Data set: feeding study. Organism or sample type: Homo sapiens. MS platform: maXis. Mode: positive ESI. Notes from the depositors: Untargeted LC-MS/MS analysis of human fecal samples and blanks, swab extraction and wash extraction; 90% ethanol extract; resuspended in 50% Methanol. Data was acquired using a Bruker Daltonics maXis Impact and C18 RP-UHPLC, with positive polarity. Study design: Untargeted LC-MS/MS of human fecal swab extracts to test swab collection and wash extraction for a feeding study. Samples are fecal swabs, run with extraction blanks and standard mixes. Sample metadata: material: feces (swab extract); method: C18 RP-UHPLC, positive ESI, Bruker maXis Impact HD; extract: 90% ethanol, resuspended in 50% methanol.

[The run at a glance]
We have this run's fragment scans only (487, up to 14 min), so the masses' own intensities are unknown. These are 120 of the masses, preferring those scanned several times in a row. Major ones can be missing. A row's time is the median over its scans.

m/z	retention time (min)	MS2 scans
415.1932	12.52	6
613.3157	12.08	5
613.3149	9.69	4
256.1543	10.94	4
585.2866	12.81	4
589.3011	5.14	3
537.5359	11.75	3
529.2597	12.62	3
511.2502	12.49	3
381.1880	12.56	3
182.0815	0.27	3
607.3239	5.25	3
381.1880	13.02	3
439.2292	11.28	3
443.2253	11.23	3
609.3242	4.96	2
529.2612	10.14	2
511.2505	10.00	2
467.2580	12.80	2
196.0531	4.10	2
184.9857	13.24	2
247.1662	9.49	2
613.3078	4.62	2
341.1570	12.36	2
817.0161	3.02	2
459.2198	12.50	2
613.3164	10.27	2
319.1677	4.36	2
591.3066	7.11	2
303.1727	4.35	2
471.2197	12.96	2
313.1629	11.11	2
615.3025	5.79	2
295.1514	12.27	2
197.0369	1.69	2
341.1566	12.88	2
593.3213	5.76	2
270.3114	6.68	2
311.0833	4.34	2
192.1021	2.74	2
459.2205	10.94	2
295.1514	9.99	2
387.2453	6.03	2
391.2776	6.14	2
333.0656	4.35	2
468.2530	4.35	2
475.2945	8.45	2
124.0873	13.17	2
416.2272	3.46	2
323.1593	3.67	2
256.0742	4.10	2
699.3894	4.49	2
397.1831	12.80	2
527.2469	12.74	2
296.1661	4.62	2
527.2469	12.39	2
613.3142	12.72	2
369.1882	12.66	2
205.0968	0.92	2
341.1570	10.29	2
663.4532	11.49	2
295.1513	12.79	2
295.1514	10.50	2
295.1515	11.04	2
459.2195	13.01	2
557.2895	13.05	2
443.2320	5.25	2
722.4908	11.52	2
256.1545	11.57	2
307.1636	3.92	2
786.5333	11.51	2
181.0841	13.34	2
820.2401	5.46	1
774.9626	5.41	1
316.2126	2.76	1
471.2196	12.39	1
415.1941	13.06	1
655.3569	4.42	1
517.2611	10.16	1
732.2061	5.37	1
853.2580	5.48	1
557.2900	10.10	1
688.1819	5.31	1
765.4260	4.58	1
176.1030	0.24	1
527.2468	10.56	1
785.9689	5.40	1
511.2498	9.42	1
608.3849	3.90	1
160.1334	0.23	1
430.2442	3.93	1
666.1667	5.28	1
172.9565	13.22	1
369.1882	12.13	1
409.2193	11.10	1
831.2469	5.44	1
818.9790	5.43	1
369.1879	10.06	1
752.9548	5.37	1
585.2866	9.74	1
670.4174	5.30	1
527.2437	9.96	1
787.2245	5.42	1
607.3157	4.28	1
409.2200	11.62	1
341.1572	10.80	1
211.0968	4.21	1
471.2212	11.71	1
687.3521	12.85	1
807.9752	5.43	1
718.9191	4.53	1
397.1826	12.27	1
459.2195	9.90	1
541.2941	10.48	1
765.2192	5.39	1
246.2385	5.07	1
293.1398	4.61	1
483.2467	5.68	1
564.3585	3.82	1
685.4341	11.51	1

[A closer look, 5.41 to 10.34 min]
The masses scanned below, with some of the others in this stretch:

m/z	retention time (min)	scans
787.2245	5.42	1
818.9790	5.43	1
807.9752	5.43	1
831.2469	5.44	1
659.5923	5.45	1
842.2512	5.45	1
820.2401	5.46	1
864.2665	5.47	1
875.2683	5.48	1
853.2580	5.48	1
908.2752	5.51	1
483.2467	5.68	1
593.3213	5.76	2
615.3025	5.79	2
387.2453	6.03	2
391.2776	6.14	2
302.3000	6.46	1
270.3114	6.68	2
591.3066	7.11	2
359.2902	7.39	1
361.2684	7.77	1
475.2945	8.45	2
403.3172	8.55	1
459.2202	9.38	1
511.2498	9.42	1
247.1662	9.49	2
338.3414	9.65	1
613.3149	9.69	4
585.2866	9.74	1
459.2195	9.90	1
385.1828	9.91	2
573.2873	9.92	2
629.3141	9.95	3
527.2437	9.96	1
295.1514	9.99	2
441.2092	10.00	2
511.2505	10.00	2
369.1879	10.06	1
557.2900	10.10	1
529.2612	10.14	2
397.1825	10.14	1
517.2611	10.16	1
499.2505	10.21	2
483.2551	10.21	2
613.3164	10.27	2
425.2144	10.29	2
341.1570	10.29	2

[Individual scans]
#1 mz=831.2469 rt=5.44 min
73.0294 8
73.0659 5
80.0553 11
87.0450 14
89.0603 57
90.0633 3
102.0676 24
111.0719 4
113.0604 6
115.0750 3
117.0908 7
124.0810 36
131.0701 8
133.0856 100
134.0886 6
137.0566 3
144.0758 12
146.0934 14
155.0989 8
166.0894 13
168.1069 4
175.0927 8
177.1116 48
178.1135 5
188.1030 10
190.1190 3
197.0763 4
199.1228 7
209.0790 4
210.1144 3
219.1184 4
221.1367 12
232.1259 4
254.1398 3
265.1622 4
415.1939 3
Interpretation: Fragments with one fitting formula: 89.0603 C4H9O2+, 87.0450 C4H7O2+, 73.0294 C3H5O2+. Possible markers: 89.0603 (polyethylene glycol unit).

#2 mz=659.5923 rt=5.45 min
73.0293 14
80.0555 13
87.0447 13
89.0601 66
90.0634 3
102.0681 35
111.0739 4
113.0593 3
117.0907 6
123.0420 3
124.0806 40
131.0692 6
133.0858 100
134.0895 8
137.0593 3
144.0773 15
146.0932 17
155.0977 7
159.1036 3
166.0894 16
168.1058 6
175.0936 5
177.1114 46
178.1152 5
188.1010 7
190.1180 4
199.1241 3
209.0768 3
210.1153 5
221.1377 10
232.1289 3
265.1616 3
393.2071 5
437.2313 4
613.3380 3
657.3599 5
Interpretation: Fragments with one fitting formula: 89.0601 C4H9O2+, 87.0447 C4H7O2+, 73.0293 C3H5O2+. Possible markers: 89.0601 (polyethylene glycol unit).

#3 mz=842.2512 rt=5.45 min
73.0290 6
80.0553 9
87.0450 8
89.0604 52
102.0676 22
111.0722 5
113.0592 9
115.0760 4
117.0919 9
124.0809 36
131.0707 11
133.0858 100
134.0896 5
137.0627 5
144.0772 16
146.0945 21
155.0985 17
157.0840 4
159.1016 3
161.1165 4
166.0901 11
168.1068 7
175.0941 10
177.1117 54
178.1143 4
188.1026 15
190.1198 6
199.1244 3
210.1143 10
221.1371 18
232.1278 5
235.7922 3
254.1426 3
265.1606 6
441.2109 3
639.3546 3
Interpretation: Fragments with one fitting formula: 89.0604 C4H9O2+, 87.0450 C4H7O2+, 73.0290 C3H5O2+. Possible markers: 89.0604 (polyethylene glycol unit).

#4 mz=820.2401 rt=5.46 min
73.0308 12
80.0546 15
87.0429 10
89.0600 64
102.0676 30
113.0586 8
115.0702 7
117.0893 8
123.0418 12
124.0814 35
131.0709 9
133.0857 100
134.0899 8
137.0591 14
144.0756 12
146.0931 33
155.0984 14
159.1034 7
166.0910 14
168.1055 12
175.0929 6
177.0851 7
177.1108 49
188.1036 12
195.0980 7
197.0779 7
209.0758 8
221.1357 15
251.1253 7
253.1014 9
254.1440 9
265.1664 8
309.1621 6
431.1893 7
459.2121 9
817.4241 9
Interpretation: Fragments with one fitting formula: 89.0600 C4H9O2+, 87.0429 C4H7O2+. Possible markers: 89.0600 (polyethylene glycol unit).

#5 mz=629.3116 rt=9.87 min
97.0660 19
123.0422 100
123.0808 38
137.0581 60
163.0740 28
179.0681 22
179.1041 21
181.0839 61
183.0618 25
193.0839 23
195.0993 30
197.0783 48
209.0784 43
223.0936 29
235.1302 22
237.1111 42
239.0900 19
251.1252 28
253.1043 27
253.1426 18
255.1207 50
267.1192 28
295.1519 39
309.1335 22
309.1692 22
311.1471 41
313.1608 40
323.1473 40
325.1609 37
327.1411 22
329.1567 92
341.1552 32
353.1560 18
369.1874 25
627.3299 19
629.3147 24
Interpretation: Tentative formulas, best first: C29H50NaO13+ 0.09.

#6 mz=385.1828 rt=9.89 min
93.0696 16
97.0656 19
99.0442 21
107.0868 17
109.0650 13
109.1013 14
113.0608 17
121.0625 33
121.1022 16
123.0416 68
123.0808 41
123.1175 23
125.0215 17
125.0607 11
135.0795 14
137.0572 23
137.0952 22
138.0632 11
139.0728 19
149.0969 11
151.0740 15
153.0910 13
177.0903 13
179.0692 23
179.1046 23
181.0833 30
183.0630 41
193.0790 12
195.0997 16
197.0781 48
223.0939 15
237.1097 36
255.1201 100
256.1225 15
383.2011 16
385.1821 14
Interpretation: Tentative formulas, best first: C17H30NaO8+ 0.13. Fragments with one fitting formula: 123.1175 C9H15+, 121.1022 C9H13+, 107.0868 C8H11+.

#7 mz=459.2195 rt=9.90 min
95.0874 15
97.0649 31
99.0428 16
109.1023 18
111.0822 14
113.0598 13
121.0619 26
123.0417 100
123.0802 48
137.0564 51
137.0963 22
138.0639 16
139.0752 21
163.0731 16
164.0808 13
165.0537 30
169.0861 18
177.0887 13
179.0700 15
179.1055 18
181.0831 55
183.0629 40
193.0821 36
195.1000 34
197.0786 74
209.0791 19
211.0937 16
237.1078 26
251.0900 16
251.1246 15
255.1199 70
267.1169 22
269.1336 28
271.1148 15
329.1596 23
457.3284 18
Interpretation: Fragments with one fitting formula: 111.0822 C7H11O+, 109.1023 C8H13+.

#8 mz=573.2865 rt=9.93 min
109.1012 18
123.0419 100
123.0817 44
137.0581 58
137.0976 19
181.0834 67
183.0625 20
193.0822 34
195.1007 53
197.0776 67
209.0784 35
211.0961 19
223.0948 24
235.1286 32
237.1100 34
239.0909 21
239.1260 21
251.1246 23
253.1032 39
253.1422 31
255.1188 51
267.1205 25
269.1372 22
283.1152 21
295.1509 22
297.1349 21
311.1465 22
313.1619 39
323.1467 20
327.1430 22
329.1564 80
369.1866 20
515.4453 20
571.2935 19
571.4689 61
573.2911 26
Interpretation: Tentative formulas, best first: C26H46NaO12+ 0.10. Fragments with one fitting formula: 137.0976 C9H13O+.

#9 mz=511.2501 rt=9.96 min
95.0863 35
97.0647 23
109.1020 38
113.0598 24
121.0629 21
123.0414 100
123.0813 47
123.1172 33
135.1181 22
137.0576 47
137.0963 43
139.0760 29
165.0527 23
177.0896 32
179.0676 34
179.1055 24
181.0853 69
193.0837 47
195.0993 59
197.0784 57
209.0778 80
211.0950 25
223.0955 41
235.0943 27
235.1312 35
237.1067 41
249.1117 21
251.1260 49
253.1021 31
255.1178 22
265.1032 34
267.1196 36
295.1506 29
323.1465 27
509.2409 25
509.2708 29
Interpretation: Tentative composition C22H35N6O8+. This spectrum alone may not be enough to confirm it.
Peaks:
  95.0863: C7H11+
  97.0647: C6H9O+
  109.1020: C8H13+
  113.0598: C6H9O2+
  123.1172: C9H15+
  135.1181: C10H15+
  137.0963: C9H13O+
  139.0760: C8H11O2+
Structure candidates for C22H34N6O8 [M+H]+, most likely first:
  CC(NC(=O)C1CCCN1C(=O)CNC(=O)C1CC(O)CN1C(=O)C1CCCN1C(=O)CN)C(=O)O: 0.39
  something else: 0.61

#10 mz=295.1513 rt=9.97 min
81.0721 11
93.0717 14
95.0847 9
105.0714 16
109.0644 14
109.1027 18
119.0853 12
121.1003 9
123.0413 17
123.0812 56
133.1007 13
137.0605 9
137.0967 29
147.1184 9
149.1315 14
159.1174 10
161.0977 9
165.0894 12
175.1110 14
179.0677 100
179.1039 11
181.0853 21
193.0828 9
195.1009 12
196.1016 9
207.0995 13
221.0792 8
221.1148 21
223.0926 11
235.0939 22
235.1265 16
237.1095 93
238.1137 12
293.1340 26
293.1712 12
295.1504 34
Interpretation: Ion C14H24NaO5+, likely [M+Na]+ of C14H24O5; structure open. A better scan would help confirm this.
Peaks:
  105.0714: C8H9+
  109.0644: C7H9O+
  109.1027: C8H13+
  119.0853: C9H11+
  133.1007: C10H13+
  137.0967: C9H13O+
  147.1184: C11H15+
  159.1174: C12H15+
  161.0977: C11H13O+
  179.1039: C9H16NaO2+
  221.0792: C10H14NaO4+ loss of C4H10O
  221.1148: C11H18NaO3+ loss of C3H6O2
  235.0939: C11H16NaO4+ loss of C3H8O

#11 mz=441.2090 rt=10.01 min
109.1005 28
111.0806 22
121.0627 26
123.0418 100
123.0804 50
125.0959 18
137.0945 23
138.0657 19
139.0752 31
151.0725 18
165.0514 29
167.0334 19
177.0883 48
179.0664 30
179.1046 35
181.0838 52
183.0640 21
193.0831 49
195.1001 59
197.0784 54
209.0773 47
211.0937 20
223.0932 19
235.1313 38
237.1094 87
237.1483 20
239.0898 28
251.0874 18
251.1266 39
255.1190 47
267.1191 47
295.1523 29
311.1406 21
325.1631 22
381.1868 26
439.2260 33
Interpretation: Ion C20H34NaO9+, likely [M+Na]+ of C20H34O9; structure open. A better scan would help confirm this.
Peaks:
  111.0806: C7H11O+
  121.0627: C6H10NaO+
  125.0959: C8H13O+
  139.0752: C8H11O2+
  151.0725: C7H12NaO2+
  165.0514: C7H10NaO3+
  167.0334: C8H7O4+
  179.1046: C9H16NaO2+
  211.0937: C9H16NaO4+
  251.0874: C11H16NaO5+
  381.1868: C18H30NaO7+ loss of C2H4O2

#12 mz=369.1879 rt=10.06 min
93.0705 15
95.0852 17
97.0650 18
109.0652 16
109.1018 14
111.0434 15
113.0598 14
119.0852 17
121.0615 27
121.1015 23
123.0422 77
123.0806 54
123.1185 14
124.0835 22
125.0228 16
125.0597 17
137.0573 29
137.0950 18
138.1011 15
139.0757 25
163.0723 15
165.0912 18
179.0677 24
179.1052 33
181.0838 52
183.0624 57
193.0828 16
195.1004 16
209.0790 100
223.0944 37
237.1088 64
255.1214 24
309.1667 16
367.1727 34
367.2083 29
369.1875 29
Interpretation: Tentative composition C17H30NaO7+. A better scan would help confirm this.
Peaks:
  93.0705: C7H9+
  95.0852: C7H11+
  97.0650: C6H9O+
  109.0652: C7H9O+
  109.1018: C8H13+
  111.0434: C6H7O2+
  113.0598: C6H9O2+
  119.0852: C9H11+
  121.0615: C6H10NaO+
  121.1015: C9H13+
  123.1185: C9H15+
  125.0228: C6H5O3+
  125.0597: C7H9O2+
  139.0757: C8H11O2+
  163.0723: C8H12NaO2+
  165.0912: C10H13O2+
  309.1667: C15H26NaO5+ loss of C2H4O2
  369.1875: precursor

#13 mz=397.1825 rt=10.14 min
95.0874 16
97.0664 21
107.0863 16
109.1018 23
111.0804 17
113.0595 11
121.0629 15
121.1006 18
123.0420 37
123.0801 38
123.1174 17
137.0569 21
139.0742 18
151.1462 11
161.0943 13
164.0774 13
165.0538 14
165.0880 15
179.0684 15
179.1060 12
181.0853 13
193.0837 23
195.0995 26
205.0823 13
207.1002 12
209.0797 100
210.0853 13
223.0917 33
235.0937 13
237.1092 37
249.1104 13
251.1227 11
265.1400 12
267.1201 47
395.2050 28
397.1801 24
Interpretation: Ion C18H30NaO8+, likely [M+Na]+ of C18H30O8; structure open.
Peaks:
  97.0664: C6H9O+
  107.0863: C8H11+
  109.1018: C8H13+
  111.0804: C7H11O+
  113.0595: C6H9O2+
  121.0629: C6H10NaO+
  121.1006: C9H13+
  123.1174: C9H15+
  161.0943: C9H14NaO+
  165.0880: C8H14NaO2+
  205.0823: C10H14NaO3+
  235.0937: C11H16NaO4+
  249.1104: C12H18NaO4+
  265.1400: C13H22NaO4+
  397.1801: precursor

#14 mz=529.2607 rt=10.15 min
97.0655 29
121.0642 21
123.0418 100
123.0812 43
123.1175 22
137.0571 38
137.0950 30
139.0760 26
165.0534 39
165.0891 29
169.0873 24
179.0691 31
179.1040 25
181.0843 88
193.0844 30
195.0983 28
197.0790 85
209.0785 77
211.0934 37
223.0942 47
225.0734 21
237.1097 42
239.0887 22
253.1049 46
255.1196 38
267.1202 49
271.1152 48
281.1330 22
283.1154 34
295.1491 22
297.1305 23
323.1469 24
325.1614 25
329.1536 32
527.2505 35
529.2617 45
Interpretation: Tentative formulas, best first: C24H42NaO11+ 0.12. Fragments with one fitting formula: 123.1175 C9H15+.

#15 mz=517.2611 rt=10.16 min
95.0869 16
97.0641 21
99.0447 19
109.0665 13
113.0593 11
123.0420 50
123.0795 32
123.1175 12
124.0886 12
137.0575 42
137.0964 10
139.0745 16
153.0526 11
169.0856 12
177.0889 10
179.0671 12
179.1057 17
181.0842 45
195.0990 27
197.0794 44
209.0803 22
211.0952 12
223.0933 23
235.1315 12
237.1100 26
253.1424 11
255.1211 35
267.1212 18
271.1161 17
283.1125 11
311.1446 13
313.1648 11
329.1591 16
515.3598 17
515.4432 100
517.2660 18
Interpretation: Fragments with one fitting formula: 123.1175 C9H15+, 95.0869 C7H11+.

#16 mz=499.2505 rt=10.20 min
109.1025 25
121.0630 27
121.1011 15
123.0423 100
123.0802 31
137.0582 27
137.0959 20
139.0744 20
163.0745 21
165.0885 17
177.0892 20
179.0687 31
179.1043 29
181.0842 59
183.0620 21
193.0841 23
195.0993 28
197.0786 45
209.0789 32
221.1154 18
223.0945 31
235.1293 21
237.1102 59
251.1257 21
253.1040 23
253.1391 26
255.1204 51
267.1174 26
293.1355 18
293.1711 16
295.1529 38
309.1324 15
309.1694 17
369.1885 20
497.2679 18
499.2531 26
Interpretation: Tentative formulas, best first: C23H40NaO10+ 0.13. Fragments with one fitting formula: 109.1025 C8H13+.

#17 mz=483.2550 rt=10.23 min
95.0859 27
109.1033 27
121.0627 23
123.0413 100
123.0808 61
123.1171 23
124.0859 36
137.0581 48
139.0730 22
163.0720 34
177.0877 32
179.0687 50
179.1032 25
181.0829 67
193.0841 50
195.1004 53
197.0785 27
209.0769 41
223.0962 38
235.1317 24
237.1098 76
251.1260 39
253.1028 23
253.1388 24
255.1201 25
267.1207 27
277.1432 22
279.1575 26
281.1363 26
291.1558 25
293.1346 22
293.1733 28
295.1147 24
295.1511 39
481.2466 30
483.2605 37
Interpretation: Fragments with one fitting formula: 123.1171 C9H15+, 95.0859 C7H11+.

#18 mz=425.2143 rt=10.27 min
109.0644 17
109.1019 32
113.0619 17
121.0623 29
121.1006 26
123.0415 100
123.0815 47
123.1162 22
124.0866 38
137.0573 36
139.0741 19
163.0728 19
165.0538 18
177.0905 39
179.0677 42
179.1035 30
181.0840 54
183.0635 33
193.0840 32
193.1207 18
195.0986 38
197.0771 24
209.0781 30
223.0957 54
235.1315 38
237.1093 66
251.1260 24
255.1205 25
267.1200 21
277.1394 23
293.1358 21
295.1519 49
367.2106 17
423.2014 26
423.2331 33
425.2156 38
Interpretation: Ion C20H34NaO8+, likely [M+Na]+ of C20H34O8; structure open.
Peaks:
  109.0644: C7H9O+
  109.1019: C8H13+
  121.0623: C6H10NaO+
  121.1006: C9H13+
  123.1162: C9H15+
  163.0728: C8H12NaO2+
  179.1035: C9H16NaO2+
  277.1394: C14H22NaO4+
  293.1358: C14H22NaO5+
  425.2156: precursor

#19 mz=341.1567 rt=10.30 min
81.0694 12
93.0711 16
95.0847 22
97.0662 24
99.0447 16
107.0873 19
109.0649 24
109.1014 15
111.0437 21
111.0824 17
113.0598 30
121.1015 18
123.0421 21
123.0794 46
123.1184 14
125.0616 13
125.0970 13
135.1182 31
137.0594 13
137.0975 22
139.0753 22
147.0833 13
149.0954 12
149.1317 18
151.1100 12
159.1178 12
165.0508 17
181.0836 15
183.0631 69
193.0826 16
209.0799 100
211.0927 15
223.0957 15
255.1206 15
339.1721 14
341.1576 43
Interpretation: Tentative composition C17H25O7+. A better scan would help confirm this.
Peaks:
  81.0694: C6H9+
  93.0711: C7H9+
  95.0847: C7H11+
  97.0662: C6H9O+
  99.0447: C5H7O2+
  109.0649: C7H9O+
  109.1014: C8H13+
  111.0437: C6H7O2+
  113.0598: C6H9O2+
  121.1015: C9H13+
  123.1184: C9H15+
  125.0970: C8H13O+
  135.1182: C10H15+
  137.0975: C9H13O+
  139.0753: C8H11O2+
  149.0954: C10H13O+
  149.1317: C11H17+
  159.1178: C12H15+
  341.1576: precursor

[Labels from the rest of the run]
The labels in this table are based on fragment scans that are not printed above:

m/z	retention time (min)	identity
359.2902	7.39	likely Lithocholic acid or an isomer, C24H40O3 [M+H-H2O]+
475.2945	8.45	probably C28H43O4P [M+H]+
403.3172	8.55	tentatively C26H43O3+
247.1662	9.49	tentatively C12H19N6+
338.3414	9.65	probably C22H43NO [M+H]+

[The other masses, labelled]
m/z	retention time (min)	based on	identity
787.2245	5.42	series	probably a PEG-type polymer or detergent, one of a series 44.026 Da apart in neutral mass
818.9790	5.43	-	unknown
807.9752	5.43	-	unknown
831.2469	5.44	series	probably a PEG-type polymer or detergent, one of a series 44.026 Da apart in neutral mass
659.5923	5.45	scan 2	unknown
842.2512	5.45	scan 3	unknown
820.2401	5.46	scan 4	unknown
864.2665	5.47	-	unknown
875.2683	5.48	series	probably a PEG-type polymer or detergent, one of a series 44.026 Da apart in neutral mass
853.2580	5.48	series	probably a PEG-type polymer or detergent, one of a series 44.026 Da apart in neutral mass
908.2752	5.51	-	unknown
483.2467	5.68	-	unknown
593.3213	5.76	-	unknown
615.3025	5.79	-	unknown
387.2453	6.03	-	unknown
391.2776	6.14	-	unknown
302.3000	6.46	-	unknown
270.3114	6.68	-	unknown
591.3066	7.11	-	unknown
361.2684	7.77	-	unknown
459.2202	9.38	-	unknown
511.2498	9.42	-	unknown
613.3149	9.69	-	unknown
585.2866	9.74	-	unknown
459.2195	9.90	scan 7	unknown
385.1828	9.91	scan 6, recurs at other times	unknown (perhaps background, or a peak's tail)
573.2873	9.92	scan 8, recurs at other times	unknown (perhaps background, or a peak's tail)
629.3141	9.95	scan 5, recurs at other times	unknown (perhaps background, or a peak's tail)
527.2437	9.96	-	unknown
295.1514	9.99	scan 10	probably C14H24O5 [M+Na]+
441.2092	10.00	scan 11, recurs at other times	probably C20H34O9 [M+Na]+ (perhaps background, or a peak's tail)
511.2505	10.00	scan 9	tentatively C22H35N6O8+
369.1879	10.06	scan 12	tentatively C17H30NaO7+
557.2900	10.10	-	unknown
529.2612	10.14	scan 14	unknown
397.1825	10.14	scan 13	probably C18H30O8 [M+Na]+
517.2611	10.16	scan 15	unknown
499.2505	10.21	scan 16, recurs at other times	unknown (perhaps background, or a peak's tail)
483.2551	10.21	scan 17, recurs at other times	unknown (perhaps background, or a peak's tail)
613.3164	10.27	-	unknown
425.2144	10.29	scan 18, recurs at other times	probably C20H34O8 [M+Na]+ (perhaps background, or a peak's tail)
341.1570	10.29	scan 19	tentatively C17H25O7+